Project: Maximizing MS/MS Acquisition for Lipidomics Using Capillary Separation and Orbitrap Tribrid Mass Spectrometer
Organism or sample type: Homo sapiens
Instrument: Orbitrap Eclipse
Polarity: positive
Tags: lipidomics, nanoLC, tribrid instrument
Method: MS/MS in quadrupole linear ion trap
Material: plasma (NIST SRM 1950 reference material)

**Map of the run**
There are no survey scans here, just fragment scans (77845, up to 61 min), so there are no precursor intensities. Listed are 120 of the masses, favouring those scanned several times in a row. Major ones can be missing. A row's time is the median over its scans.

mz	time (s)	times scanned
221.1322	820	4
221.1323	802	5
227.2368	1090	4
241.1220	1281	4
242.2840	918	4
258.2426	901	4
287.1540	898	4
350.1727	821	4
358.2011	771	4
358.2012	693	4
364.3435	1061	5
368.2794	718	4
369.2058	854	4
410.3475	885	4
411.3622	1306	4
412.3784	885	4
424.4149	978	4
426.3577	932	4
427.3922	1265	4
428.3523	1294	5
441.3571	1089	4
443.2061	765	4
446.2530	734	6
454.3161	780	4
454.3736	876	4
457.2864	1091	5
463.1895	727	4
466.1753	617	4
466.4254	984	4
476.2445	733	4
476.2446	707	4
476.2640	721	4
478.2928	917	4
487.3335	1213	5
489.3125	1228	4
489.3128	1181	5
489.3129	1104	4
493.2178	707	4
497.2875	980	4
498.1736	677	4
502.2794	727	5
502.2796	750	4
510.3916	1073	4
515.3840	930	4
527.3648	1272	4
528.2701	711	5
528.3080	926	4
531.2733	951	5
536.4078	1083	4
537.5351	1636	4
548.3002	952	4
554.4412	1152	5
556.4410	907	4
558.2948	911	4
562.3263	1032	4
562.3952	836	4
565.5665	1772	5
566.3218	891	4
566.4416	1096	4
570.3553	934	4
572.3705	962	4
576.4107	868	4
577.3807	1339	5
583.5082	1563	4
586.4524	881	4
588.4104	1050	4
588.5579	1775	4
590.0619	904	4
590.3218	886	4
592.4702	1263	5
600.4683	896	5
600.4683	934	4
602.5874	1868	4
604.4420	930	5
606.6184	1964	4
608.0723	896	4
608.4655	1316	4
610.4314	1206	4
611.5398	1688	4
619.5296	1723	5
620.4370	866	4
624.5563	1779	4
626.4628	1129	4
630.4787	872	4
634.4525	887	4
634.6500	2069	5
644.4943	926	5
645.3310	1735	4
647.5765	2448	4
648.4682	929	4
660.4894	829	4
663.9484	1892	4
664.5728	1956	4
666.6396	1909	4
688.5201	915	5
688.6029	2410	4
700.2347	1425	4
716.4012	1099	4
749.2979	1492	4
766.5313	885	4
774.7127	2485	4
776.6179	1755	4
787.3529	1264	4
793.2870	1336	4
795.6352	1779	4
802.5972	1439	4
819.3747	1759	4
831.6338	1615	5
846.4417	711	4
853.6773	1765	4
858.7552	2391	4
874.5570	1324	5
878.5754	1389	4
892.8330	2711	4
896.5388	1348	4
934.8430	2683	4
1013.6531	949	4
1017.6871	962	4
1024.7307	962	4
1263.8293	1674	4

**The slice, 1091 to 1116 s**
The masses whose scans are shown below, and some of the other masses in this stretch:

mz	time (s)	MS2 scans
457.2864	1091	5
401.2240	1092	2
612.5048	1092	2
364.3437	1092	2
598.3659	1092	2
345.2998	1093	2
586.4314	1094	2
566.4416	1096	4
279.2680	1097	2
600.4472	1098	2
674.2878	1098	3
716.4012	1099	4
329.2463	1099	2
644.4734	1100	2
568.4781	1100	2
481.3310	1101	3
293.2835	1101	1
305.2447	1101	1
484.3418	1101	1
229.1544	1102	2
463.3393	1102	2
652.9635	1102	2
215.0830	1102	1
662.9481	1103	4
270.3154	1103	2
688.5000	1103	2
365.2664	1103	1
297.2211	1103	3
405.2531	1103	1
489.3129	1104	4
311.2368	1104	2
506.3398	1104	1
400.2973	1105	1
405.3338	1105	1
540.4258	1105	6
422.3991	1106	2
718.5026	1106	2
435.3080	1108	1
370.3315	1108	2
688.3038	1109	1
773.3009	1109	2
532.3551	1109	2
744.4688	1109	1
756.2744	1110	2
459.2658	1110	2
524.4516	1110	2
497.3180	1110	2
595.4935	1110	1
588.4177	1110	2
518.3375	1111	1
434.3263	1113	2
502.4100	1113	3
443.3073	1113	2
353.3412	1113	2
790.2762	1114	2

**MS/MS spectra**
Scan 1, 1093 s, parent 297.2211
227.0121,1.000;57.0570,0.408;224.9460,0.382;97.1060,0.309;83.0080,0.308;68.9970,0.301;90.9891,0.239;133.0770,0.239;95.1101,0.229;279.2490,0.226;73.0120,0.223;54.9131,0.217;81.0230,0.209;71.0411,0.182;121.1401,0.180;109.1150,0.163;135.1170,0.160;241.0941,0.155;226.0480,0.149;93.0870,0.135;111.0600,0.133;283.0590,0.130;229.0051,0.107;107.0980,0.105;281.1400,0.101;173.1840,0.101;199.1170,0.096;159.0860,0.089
Unassigned.

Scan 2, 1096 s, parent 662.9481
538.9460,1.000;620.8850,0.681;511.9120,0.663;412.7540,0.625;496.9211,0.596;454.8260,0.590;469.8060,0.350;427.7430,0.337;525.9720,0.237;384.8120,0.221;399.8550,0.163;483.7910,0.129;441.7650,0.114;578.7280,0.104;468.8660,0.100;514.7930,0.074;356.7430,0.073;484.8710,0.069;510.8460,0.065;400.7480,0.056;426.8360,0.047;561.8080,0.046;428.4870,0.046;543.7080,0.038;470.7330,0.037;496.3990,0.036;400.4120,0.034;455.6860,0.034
Reads as inorganic or metal-containing ion. (p = 0.65)

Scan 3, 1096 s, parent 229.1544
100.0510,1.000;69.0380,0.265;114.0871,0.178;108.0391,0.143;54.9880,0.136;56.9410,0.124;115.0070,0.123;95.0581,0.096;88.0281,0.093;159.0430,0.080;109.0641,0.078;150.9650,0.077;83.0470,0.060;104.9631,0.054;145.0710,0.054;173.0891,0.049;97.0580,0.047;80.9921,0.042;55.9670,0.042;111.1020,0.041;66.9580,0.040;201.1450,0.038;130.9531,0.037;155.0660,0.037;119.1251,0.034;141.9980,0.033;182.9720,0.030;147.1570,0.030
Ion formula probably C11H21N2O3+. A better scan would help confirm this. (p = 0.79).
Annotated peaks: m/z 109.0641 C7H9O+

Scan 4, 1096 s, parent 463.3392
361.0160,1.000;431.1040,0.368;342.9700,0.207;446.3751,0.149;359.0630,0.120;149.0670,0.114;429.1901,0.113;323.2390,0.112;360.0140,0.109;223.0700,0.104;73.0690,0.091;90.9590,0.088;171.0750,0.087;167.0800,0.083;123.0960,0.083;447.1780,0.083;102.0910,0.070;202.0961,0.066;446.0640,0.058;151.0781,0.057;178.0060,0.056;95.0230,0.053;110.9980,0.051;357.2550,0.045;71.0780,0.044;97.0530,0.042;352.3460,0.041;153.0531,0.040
Composition C26H48NaO5+; not identified further. Another ion of the same compound would help confirm this. Some main peaks are unassigned, so the spectrum may be mixed.

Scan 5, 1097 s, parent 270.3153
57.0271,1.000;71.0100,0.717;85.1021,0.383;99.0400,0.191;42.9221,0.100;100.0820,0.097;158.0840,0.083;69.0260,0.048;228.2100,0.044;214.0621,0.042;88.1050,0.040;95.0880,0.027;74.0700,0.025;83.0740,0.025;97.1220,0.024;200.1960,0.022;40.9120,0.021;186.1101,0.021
Ion formula probably C18H40N+.

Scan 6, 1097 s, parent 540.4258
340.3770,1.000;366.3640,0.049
Composition C31H58NO6+; not identified further. A better scan would help confirm this.

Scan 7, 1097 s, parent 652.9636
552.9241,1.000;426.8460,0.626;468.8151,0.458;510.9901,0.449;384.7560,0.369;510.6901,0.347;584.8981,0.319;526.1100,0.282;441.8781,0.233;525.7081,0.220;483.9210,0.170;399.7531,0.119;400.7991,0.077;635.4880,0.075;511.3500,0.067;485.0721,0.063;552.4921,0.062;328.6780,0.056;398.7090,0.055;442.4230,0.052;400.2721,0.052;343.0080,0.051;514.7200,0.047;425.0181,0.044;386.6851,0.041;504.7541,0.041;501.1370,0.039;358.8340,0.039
Reads as inorganic or metal-containing ion. (p = 0.65)

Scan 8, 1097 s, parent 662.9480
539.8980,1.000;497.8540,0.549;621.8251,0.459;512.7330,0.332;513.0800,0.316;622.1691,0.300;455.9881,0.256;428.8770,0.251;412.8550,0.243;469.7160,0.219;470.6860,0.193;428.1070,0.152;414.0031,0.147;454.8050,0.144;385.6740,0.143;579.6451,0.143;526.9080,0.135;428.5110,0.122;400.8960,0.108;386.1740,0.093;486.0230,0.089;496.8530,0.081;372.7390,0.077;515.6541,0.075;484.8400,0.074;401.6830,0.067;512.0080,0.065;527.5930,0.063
Reads as inorganic or metal-containing ion. (p = 0.65)

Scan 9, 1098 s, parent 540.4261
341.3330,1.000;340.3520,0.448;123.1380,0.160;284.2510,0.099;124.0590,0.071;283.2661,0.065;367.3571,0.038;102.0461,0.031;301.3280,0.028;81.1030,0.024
Composition C31H58NO6+; not identified further. A better scan would help confirm this. Some main peaks are unassigned, so the spectrum may be mixed.

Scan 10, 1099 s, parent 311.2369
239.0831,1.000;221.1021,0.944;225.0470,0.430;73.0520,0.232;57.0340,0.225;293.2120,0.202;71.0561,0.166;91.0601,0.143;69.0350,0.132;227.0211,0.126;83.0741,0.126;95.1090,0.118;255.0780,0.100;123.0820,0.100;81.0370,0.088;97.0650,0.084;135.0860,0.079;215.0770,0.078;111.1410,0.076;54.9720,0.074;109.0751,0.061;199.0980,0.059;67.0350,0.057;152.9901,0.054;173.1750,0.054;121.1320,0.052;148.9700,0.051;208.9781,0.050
Unassigned.

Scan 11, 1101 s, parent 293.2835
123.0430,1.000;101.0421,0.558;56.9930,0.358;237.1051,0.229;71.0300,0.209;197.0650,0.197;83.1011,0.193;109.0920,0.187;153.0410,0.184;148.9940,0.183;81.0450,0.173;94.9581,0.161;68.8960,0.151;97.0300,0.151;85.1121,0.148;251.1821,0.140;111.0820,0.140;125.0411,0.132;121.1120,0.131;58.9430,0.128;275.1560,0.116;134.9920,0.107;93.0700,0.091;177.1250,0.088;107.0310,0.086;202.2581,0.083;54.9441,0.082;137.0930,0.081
No annotation.

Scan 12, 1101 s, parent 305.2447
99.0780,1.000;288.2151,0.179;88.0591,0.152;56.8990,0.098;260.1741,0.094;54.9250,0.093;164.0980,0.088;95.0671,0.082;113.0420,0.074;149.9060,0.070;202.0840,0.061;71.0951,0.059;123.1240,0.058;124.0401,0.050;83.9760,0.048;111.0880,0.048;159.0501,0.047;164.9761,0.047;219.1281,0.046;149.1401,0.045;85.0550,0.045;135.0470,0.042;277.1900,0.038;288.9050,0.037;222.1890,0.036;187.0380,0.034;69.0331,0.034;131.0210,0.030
Ion formula probably C18H34NaO2+. Another ion of the same compound would help confirm this. Some main peaks are unassigned, so the spectrum may be mixed.

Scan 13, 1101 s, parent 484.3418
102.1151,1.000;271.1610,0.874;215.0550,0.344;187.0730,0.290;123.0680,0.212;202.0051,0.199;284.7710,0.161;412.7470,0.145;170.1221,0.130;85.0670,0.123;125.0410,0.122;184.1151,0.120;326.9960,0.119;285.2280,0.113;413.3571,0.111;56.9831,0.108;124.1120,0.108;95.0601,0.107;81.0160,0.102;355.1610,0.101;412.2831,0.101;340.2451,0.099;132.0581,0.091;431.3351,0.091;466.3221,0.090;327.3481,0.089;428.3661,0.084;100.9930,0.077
No annotation.

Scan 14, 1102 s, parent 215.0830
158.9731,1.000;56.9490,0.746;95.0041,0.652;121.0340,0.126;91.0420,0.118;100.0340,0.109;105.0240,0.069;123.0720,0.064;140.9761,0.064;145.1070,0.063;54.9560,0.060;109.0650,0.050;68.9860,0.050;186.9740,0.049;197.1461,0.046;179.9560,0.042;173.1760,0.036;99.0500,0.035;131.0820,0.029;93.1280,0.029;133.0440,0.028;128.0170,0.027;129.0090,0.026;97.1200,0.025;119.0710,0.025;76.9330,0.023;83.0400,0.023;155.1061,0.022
Ion formula probably C10H16O3P+. A better scan would help confirm this. Some main peaks are unassigned, so the spectrum may be mixed.

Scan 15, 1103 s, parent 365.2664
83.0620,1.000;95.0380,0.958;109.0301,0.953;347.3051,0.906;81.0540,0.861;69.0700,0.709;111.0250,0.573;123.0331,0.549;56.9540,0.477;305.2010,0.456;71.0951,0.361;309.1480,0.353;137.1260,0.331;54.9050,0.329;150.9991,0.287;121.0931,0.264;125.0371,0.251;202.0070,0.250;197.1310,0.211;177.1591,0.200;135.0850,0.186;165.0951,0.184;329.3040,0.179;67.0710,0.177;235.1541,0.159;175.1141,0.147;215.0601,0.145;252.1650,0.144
Ion formula probably C20H38NaO4+. Another ion of the same compound would help confirm this.

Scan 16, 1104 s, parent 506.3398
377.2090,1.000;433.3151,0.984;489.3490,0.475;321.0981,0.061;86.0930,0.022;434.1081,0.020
Ion formula probably C29H49NO4P+. Another ion of the same compound would help confirm this.

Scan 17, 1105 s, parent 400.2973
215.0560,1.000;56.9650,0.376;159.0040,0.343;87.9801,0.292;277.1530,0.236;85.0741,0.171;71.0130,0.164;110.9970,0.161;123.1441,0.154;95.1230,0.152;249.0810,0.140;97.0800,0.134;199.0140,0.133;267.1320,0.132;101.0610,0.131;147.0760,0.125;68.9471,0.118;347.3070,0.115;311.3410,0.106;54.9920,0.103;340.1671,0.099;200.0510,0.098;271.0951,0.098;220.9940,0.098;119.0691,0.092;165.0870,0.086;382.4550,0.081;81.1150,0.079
No confident match or formula.

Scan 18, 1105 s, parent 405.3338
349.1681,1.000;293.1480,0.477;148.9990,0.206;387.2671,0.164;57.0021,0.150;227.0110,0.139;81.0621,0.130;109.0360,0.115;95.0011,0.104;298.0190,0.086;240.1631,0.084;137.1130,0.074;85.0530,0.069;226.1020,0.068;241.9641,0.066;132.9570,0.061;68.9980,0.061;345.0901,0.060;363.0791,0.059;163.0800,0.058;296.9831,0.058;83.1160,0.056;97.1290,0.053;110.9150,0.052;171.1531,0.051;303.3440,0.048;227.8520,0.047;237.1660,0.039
Ion formula probably C24H46NaO3+. Another ion of the same compound would help confirm this.

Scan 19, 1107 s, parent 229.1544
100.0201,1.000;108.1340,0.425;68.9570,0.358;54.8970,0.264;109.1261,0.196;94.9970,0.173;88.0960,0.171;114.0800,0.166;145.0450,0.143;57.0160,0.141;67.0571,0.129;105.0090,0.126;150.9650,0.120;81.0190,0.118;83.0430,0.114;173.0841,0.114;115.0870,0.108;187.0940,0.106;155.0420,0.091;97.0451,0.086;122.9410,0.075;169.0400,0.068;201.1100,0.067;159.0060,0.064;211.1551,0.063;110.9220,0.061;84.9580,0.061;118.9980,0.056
Ion formula probably C11H21N2O3+. A better scan would help confirm this. Some main peaks are unassigned, so the spectrum may be mixed.

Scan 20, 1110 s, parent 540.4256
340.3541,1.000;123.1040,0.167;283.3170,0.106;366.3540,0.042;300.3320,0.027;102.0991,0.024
Composition C31H58NO6+; not identified further. A better scan would help confirm this.

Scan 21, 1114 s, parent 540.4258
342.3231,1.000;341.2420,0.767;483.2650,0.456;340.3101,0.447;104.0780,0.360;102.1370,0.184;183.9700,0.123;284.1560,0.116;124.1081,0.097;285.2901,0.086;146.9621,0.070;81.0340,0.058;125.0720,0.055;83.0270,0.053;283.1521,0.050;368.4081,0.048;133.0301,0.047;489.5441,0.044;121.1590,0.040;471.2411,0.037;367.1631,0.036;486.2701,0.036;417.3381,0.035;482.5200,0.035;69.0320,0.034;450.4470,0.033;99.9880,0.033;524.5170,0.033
Ion formula probably C31H58NO6+. Some main peaks are unassigned, so the spectrum may be mixed.

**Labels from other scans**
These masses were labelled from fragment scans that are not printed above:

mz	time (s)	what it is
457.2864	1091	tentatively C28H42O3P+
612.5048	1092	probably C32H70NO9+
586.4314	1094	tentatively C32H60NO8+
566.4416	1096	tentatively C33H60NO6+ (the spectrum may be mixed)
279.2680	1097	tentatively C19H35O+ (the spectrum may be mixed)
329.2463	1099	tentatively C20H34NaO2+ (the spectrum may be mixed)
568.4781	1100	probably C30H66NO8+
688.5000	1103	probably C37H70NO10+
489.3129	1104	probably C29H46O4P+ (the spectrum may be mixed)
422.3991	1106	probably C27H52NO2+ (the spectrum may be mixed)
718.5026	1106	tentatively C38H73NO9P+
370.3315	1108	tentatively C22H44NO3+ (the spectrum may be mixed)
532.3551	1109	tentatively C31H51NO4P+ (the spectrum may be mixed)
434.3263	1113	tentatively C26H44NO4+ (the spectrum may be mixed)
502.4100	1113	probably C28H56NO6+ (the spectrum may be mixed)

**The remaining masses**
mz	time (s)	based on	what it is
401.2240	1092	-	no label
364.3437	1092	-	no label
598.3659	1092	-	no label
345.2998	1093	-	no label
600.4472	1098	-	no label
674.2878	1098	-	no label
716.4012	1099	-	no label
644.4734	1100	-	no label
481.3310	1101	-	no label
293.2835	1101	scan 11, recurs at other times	no label (perhaps background, or a peak's tail)
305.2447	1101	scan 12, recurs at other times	tentatively C18H34NaO2+ (the spectrum may be mixed) (perhaps background, or a peak's tail)
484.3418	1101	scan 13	no label
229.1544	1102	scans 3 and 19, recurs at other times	tentatively C11H21N2O3+ (perhaps background, or a peak's tail)
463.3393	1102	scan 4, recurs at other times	probably C26H48NaO5+ (the spectrum may be mixed) (perhaps background, or a peak's tail)
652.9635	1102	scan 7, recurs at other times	probably an inorganic or metal-containing ion (perhaps background, or a peak's tail)
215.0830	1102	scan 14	tentatively C10H16O3P+ (the spectrum may be mixed)
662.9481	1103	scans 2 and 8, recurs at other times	probably an inorganic or metal-containing ion (perhaps background, or a peak's tail)
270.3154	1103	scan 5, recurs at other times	tentatively C18H40N+ (perhaps background, or a peak's tail)
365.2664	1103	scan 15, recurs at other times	tentatively C20H38NaO4+ (perhaps background, or a peak's tail)
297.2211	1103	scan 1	no label
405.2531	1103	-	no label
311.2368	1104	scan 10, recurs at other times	no label (perhaps background, or a peak's tail)
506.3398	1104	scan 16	tentatively C29H49NO4P+
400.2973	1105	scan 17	no label
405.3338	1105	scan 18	tentatively C24H46NaO3+
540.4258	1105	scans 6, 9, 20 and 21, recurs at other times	probably C31H58NO6+ (perhaps background, or a peak's tail)
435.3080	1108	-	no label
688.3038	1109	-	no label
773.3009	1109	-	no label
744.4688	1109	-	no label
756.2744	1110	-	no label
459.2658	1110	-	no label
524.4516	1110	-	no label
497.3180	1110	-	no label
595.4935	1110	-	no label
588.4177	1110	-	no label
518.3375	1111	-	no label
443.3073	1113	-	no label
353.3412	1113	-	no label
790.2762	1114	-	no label